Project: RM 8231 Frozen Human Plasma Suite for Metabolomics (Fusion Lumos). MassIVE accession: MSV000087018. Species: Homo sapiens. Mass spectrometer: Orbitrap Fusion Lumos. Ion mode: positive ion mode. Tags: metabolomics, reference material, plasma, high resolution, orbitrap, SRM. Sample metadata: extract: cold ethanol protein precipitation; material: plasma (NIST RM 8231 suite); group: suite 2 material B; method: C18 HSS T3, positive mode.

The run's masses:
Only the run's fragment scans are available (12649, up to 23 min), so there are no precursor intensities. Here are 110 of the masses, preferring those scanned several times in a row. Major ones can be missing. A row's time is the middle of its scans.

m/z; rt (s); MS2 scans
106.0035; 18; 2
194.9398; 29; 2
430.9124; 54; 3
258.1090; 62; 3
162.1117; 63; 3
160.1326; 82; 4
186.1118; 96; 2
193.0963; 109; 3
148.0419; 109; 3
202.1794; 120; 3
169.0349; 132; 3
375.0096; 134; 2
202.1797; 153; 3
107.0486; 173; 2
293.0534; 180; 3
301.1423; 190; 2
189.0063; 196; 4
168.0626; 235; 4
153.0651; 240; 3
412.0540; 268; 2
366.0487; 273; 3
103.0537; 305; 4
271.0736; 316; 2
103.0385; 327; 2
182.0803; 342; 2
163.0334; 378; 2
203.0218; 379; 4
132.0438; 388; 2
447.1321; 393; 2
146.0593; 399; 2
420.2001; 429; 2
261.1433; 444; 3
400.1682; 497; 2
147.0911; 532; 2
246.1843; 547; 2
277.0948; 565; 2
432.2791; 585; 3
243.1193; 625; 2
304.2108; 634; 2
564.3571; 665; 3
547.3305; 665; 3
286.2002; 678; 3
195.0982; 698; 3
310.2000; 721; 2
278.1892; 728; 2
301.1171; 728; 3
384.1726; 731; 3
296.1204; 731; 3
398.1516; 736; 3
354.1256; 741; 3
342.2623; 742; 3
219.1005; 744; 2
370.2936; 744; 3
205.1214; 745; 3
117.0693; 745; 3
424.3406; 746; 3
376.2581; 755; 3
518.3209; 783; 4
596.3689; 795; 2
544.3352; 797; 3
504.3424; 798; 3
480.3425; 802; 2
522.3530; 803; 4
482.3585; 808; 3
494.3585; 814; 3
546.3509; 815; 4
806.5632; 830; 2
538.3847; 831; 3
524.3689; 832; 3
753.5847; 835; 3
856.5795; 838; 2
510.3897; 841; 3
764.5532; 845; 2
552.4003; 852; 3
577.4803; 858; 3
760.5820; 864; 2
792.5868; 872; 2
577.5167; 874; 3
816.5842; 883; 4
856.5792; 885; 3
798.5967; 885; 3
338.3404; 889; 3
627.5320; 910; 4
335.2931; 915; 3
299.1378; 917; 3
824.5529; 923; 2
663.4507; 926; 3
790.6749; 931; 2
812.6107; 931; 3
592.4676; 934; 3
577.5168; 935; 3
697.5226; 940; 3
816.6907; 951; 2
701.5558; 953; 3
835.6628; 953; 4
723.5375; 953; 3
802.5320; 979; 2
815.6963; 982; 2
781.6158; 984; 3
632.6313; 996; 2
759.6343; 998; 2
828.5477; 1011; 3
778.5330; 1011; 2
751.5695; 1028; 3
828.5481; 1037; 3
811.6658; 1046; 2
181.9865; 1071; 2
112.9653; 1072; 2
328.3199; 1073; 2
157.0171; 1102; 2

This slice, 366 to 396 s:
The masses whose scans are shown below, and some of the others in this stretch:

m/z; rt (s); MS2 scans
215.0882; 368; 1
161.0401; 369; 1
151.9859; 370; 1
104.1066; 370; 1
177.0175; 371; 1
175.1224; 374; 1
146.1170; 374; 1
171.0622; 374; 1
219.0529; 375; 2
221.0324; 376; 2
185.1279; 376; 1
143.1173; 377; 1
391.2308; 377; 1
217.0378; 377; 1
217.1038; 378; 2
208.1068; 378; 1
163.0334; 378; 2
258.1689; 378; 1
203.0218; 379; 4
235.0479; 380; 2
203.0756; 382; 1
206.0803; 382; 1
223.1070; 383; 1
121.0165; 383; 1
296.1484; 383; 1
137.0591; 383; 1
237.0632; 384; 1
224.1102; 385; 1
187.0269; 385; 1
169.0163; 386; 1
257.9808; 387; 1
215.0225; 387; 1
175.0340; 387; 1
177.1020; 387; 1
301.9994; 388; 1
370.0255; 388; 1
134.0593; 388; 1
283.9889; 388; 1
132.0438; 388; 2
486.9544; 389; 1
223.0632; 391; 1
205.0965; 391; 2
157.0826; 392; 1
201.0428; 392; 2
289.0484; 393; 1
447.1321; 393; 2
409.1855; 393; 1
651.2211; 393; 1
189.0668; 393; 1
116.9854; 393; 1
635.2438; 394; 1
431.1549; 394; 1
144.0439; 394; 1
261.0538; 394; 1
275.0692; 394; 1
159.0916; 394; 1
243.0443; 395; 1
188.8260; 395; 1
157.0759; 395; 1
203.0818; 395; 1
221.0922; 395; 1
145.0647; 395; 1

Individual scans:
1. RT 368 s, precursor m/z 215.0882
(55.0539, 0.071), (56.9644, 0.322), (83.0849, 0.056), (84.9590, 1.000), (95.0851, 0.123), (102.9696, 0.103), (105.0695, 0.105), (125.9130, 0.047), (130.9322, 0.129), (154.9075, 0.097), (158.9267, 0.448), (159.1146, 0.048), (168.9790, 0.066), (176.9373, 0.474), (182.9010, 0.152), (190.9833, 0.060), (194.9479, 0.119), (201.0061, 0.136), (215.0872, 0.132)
Reads as inorganic or metal-containing ion. (p = 0.80)

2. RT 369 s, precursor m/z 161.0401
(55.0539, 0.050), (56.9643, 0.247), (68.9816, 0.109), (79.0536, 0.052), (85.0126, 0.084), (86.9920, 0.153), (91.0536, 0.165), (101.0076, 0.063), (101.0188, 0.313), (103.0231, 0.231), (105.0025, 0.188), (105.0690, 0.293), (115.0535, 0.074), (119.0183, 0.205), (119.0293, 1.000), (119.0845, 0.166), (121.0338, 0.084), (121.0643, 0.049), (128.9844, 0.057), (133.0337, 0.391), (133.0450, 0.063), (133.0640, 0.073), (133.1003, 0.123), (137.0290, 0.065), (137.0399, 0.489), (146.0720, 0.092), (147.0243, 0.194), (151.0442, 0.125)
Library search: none. Formula: undetermined. Mass differences fit C2H2O to 119.0293, C2H4O2 to 101.0188. By mass alone: 115.0535 C9H7+.

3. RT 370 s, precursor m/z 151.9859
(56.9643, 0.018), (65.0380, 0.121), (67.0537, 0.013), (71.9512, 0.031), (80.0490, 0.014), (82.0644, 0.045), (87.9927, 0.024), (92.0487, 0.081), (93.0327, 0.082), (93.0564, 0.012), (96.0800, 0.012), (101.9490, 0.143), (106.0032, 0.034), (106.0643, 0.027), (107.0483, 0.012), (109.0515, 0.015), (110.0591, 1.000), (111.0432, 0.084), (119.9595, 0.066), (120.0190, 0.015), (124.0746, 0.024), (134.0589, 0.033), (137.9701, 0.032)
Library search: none. Formula: undetermined.

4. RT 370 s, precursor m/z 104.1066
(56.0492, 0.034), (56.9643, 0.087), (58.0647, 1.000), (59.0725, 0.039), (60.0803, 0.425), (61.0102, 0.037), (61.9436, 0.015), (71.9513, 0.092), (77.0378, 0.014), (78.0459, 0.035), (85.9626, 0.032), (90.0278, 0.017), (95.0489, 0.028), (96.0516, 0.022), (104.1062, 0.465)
[M]+ of C5H14NO; a weak lead is Choline, C[N+](C)(C)CCO or something close to it. (p = 0.61). Class: Organonitrogen compounds.
Possible structures for C5H14NO [M]+ (probability): Choline, C[N+](C)(C)CCO (45%); other (55%)
Annotated peaks: 58.0647 C3H8N+ loss of C2H6O; 60.0803 C3H10N+ loss of C2H4O; 104.1062 precursor

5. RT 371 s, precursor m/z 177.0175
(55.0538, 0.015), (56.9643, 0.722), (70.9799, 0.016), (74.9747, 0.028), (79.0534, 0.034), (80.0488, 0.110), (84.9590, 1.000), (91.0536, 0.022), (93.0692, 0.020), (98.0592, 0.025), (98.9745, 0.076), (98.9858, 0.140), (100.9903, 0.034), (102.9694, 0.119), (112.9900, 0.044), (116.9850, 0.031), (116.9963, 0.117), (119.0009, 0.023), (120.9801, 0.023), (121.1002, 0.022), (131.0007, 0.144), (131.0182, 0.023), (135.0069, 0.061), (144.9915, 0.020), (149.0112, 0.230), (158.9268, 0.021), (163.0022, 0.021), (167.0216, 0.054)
Likely calcium adduct ion: CaC4H8N3ONa+. (p = 0.84)

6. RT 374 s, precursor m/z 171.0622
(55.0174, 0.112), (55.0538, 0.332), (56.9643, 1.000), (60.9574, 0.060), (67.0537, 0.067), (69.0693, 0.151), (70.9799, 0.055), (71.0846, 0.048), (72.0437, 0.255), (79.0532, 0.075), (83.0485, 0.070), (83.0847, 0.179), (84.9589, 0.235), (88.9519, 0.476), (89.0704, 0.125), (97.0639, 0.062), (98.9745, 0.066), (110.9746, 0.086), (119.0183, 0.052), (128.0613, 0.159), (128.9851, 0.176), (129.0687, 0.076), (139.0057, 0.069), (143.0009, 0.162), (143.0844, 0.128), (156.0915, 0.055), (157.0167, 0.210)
Best ion formula, uncertain: C6H12NaO4+. Some main peaks are unassigned, so the spectrum may be mixed.

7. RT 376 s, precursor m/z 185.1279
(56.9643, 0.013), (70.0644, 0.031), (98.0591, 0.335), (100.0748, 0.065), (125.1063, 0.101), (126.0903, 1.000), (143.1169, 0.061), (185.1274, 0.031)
[M+H]+ of C9H16N2O2, probably N-[3-(2-oxopyrrolidin-1-yl)propyl]acetamide, CC(=O)NCCCN1CCCC1=O. (p = 0.78). Class: Pyrrolidines.
Possible structures for C9H16N2O2 [M+H]+ (probability): N-[3-(2-oxopyrrolidin-1-yl)propyl]acetamide, CC(=O)NCCCN1CCCC1=O (78%); other (22%)
Annotated peaks: 98.0591 C5H8NO+ loss of C4H9NO; 100.0748 C5H10NO+ loss of C4H7NO; 125.1063 C7H13N2+ loss of C2H4O2; 126.0903 C7H12NO+ (piece *CCCN1CCCC1=O); 143.1169 C7H15N2O+ loss of C2H2O; 185.1274 precursor

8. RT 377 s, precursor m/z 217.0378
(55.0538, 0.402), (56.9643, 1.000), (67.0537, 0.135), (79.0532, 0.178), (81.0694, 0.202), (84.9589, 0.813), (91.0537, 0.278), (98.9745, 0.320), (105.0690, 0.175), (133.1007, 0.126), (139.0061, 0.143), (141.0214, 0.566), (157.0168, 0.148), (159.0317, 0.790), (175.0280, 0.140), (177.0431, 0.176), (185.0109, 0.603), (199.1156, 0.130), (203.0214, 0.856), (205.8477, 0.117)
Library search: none. Formula: undetermined. Mass differences fit CH4O to 185.0109, C2H4O2 to 157.0168. By mass alone: 81.0694 C6H9+, 79.0532 C6H7+, 67.0537 C5H7+, 55.0538 C4H7+.

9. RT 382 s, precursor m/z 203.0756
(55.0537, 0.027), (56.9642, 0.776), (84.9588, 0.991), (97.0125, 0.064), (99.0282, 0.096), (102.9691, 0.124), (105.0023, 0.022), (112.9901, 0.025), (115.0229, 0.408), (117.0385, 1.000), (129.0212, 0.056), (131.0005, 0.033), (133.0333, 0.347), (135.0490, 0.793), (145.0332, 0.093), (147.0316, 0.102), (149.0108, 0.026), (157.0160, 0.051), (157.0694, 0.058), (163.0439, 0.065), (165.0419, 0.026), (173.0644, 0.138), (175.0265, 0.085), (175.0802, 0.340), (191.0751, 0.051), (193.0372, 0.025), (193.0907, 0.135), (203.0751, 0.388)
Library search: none. Formula: undetermined. Mass differences fit CO to 175.0802, CH2O to 173.0644.

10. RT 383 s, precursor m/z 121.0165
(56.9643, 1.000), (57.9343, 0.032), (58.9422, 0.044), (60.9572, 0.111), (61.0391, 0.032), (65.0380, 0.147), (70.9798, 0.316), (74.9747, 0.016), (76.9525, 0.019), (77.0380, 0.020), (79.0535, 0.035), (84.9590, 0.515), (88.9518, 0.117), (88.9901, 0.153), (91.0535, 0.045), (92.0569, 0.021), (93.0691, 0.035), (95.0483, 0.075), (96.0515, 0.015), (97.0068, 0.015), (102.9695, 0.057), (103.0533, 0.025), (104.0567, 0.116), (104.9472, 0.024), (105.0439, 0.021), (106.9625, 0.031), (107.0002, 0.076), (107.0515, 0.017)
Likely calcium adduct ion: CaC2H9O3+. (p = 0.84)

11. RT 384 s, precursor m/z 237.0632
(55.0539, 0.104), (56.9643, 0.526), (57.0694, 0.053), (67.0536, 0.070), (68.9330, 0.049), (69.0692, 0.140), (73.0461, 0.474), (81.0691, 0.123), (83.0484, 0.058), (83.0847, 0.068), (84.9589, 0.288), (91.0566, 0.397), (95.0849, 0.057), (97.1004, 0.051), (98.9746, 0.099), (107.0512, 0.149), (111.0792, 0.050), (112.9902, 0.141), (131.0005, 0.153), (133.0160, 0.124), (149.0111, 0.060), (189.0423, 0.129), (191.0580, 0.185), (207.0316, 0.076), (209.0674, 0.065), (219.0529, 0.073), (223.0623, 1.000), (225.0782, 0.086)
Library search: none. Formula: undetermined. Mass differences fit CH2O2 to 191.0580. By mass alone: 83.0847 C6H11+, 83.0484 C5H7O+, 81.0691 C6H9+, 69.0692 C5H9+, 67.0536 C5H7+, 57.0694 C4H9+, 55.0539 C4H7+.

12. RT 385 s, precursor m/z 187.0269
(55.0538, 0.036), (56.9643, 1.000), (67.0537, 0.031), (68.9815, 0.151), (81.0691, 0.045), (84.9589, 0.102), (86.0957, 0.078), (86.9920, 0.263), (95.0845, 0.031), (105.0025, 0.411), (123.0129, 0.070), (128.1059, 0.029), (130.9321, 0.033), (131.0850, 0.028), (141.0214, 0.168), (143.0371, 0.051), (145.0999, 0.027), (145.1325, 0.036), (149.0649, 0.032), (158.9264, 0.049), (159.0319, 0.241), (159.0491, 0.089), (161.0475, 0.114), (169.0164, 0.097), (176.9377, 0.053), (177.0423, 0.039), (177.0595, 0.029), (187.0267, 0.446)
Reads as metal adduct ion. (p = 0.51)

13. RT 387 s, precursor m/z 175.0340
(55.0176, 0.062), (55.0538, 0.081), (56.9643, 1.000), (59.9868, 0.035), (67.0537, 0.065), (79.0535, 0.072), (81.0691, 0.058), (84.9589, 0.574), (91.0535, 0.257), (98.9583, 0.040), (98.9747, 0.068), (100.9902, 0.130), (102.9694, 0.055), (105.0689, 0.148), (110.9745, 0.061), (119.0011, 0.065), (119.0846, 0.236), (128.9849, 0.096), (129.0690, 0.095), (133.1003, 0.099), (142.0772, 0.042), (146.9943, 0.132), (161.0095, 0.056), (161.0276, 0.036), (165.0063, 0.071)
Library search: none. Formula: undetermined. By mass alone: 91.0535 C7H7+, 79.0535 C6H7+.

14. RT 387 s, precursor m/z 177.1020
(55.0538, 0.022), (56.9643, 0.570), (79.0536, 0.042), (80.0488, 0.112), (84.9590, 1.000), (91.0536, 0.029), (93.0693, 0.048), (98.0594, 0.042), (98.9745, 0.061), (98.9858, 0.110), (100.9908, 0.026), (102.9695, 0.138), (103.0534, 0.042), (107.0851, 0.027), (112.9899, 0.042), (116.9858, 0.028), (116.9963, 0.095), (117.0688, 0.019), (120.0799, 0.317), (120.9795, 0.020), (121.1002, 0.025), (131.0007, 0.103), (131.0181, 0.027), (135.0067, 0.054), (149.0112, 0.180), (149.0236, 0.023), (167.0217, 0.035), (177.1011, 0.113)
Composition C10H13N2O+; not identified further. Some main peaks are unassigned, so the spectrum may be mixed.

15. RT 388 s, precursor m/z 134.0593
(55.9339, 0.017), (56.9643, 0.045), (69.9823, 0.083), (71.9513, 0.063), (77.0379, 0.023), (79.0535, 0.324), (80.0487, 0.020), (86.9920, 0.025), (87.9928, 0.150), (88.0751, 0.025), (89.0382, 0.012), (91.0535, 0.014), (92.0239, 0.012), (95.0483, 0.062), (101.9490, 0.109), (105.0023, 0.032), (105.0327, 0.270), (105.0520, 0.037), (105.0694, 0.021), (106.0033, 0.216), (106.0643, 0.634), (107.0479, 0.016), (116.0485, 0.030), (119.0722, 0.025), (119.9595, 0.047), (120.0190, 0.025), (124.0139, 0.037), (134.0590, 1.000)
Likely formula C8H7NO ([M+H]+, ion C8H8NO+). A better scan would help confirm this. (p = 0.84).
Possible structures for C8H7NO [M+H]+ (probability): 2-Oxindole, O=C1Cc2ccccc2N1 (32%); 5-hydroxyindole, Oc1ccc2[nH]ccc2c1 (3%); indolin-3-one, O=C1CNc2ccccc21 (3%); other (62%)
Annotated peaks: 79.0535 C6H7+ loss of C2HNO; 95.0483 C6H7O+ loss of C2HN; 105.0327 C7H5O+ loss of CH3N; 106.0643 C7H8N+ loss of CO; 116.0485 C8H6N+ loss of H2O; 134.0590 precursor

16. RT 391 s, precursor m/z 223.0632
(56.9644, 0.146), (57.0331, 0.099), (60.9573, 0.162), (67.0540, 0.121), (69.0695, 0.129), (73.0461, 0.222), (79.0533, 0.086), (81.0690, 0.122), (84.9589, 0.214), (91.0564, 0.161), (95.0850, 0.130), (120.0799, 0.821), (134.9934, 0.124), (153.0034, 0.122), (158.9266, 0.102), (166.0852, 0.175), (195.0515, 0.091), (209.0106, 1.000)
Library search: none. Formula: undetermined. By mass alone: 120.0799 C8H10N+, 95.0850 C7H11+, 81.0690 C6H9+, 79.0533 C6H7+, 69.0695 C5H9+, 67.0540 C5H7+, 57.0331 C3H5O+.

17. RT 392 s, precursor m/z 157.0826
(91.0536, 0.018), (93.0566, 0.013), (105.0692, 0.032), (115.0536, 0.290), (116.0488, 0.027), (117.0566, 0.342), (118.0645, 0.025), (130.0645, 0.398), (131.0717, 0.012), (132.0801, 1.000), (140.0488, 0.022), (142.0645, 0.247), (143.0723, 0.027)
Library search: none. Formula: undetermined.

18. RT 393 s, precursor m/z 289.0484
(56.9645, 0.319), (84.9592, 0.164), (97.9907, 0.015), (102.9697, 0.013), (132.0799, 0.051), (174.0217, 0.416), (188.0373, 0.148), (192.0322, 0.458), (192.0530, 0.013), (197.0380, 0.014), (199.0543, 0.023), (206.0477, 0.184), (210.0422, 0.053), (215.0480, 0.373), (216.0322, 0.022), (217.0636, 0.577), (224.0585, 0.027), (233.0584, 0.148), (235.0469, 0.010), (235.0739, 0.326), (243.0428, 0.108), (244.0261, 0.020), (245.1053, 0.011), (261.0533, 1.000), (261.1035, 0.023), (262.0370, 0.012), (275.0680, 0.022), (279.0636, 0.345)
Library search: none. Formula: undetermined. Mass differences fit CO to 261.0533, CH2O2 to 243.0428, C2H2O3 to 215.0480. By mass alone: 132.0799 C9H10N+.

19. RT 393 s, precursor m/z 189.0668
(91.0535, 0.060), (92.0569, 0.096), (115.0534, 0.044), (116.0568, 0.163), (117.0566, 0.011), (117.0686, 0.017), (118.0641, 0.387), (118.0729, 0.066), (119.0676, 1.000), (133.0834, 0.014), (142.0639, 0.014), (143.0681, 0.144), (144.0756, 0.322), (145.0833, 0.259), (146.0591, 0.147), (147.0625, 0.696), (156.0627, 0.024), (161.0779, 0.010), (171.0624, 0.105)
Best ion formula, uncertain: C10H14KO+. Another ion of the same compound would help confirm this. Some main peaks are unassigned, so the spectrum may be mixed.

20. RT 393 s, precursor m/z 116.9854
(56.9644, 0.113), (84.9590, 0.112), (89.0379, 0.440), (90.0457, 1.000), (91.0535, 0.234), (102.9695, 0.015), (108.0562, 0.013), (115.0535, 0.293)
Reads as inorganic or metal-containing ion. A better scan would help confirm this. (p = 0.78)

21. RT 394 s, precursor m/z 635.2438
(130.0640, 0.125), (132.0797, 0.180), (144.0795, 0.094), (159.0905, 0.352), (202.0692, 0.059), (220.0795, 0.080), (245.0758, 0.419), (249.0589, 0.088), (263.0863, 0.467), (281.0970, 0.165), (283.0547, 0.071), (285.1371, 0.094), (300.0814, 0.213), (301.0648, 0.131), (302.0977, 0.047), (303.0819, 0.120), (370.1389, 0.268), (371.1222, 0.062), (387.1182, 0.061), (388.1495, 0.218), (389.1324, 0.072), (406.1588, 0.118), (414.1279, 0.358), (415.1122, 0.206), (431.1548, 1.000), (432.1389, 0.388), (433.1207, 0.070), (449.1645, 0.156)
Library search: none. Formula: undetermined. By mass alone: 159.0905 C10H11N2+, 144.0795 C10H10N+, 132.0797 C9H10N+, 130.0640 C9H8N+.

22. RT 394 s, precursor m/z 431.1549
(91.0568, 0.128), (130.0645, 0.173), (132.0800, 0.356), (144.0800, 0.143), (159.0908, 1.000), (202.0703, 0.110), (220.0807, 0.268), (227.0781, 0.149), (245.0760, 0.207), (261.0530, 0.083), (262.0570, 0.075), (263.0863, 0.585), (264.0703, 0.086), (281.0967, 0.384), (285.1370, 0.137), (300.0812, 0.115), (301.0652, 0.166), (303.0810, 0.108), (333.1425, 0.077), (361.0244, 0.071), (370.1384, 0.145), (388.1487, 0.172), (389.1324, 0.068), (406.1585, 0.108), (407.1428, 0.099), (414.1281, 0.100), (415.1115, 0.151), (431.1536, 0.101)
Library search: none. Formula candidates: C21H27N4O2S2+, score 0.27. Mass differences fit HNCO to 388.1487. By mass alone: 159.0908 C10H11N2+, 144.0800 C10H10N+, 132.0800 C9H10N+, 130.0645 C9H8N+.

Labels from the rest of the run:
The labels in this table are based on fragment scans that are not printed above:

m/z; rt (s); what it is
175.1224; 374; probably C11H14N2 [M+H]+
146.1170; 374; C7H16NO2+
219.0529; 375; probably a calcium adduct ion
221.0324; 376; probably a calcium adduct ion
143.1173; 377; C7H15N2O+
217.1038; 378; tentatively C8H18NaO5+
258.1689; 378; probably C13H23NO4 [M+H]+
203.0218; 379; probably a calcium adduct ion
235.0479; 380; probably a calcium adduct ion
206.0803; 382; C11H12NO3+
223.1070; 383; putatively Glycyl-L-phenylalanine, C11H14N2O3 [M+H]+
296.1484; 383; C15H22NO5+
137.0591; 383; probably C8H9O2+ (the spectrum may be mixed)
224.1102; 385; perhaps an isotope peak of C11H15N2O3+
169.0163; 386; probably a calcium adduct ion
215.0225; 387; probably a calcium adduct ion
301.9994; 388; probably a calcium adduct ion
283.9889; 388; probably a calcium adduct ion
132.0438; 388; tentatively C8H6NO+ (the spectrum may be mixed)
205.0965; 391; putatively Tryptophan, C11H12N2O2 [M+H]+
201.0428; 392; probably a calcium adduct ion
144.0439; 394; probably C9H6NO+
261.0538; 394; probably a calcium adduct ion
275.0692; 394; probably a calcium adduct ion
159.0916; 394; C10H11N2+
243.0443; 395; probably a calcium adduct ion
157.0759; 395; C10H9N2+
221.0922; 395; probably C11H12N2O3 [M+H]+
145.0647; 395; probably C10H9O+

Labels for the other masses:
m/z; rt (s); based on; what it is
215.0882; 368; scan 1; probably an inorganic or metal-containing ion
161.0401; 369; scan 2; not assigned
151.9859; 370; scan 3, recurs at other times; not assigned (perhaps background, or a peak's tail)
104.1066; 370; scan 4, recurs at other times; tentatively Choline or an isomer, C5H14NO [M]+ (perhaps background, or a peak's tail)
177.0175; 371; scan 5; probably a calcium adduct ion
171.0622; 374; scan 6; tentatively C6H12NaO4+ (the spectrum may be mixed)
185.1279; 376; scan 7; likely N-[3-(2-oxopyrrolidin-1-yl)propyl]acetamide, C9H16N2O2 [M+H]+
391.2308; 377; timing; probably [2M+Na]+ of the molecule that gives 185.1279 (likely N-[3-(2-oxopyrrolidin-1-yl)propyl]acetamide)
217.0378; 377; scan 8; not assigned
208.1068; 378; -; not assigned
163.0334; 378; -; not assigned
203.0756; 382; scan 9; not assigned
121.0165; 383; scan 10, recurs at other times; probably a calcium adduct ion (perhaps background, or a peak's tail)
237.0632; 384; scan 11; not assigned
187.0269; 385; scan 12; probably a metal adduct ion
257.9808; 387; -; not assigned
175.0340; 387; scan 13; not assigned
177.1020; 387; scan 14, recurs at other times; probably C10H13N2O+ (the spectrum may be mixed) (perhaps background, or a peak's tail)
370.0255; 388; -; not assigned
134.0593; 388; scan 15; probably C8H7NO [M+H]+
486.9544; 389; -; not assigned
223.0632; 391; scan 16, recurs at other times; not assigned (perhaps background, or a peak's tail)
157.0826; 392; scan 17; not assigned
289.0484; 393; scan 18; not assigned
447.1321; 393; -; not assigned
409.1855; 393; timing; probably [2M+H]+ of the molecule that gives 205.0965 (putatively Tryptophan)
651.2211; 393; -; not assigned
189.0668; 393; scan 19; tentatively C10H14KO+ (the spectrum may be mixed)
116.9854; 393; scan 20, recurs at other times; probably an inorganic or metal-containing ion (perhaps background, or a peak's tail)
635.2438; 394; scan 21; not assigned
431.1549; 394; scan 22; not assigned
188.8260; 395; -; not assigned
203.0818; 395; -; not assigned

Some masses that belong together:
- At 376 s, 2 masses probably come from one molecule, likely N-[3-(2-oxopyrrolidin-1-yl)propyl]acetamide (C9H16N2O2): 185.1279 [M+H]+ and 391.2308 [2M+Na]+.
- At 391 s, 2 masses probably come from one molecule, putatively Tryptophan (C11H12N2O2): 205.0965 [M+H]+ and 409.1855 [2M+H]+.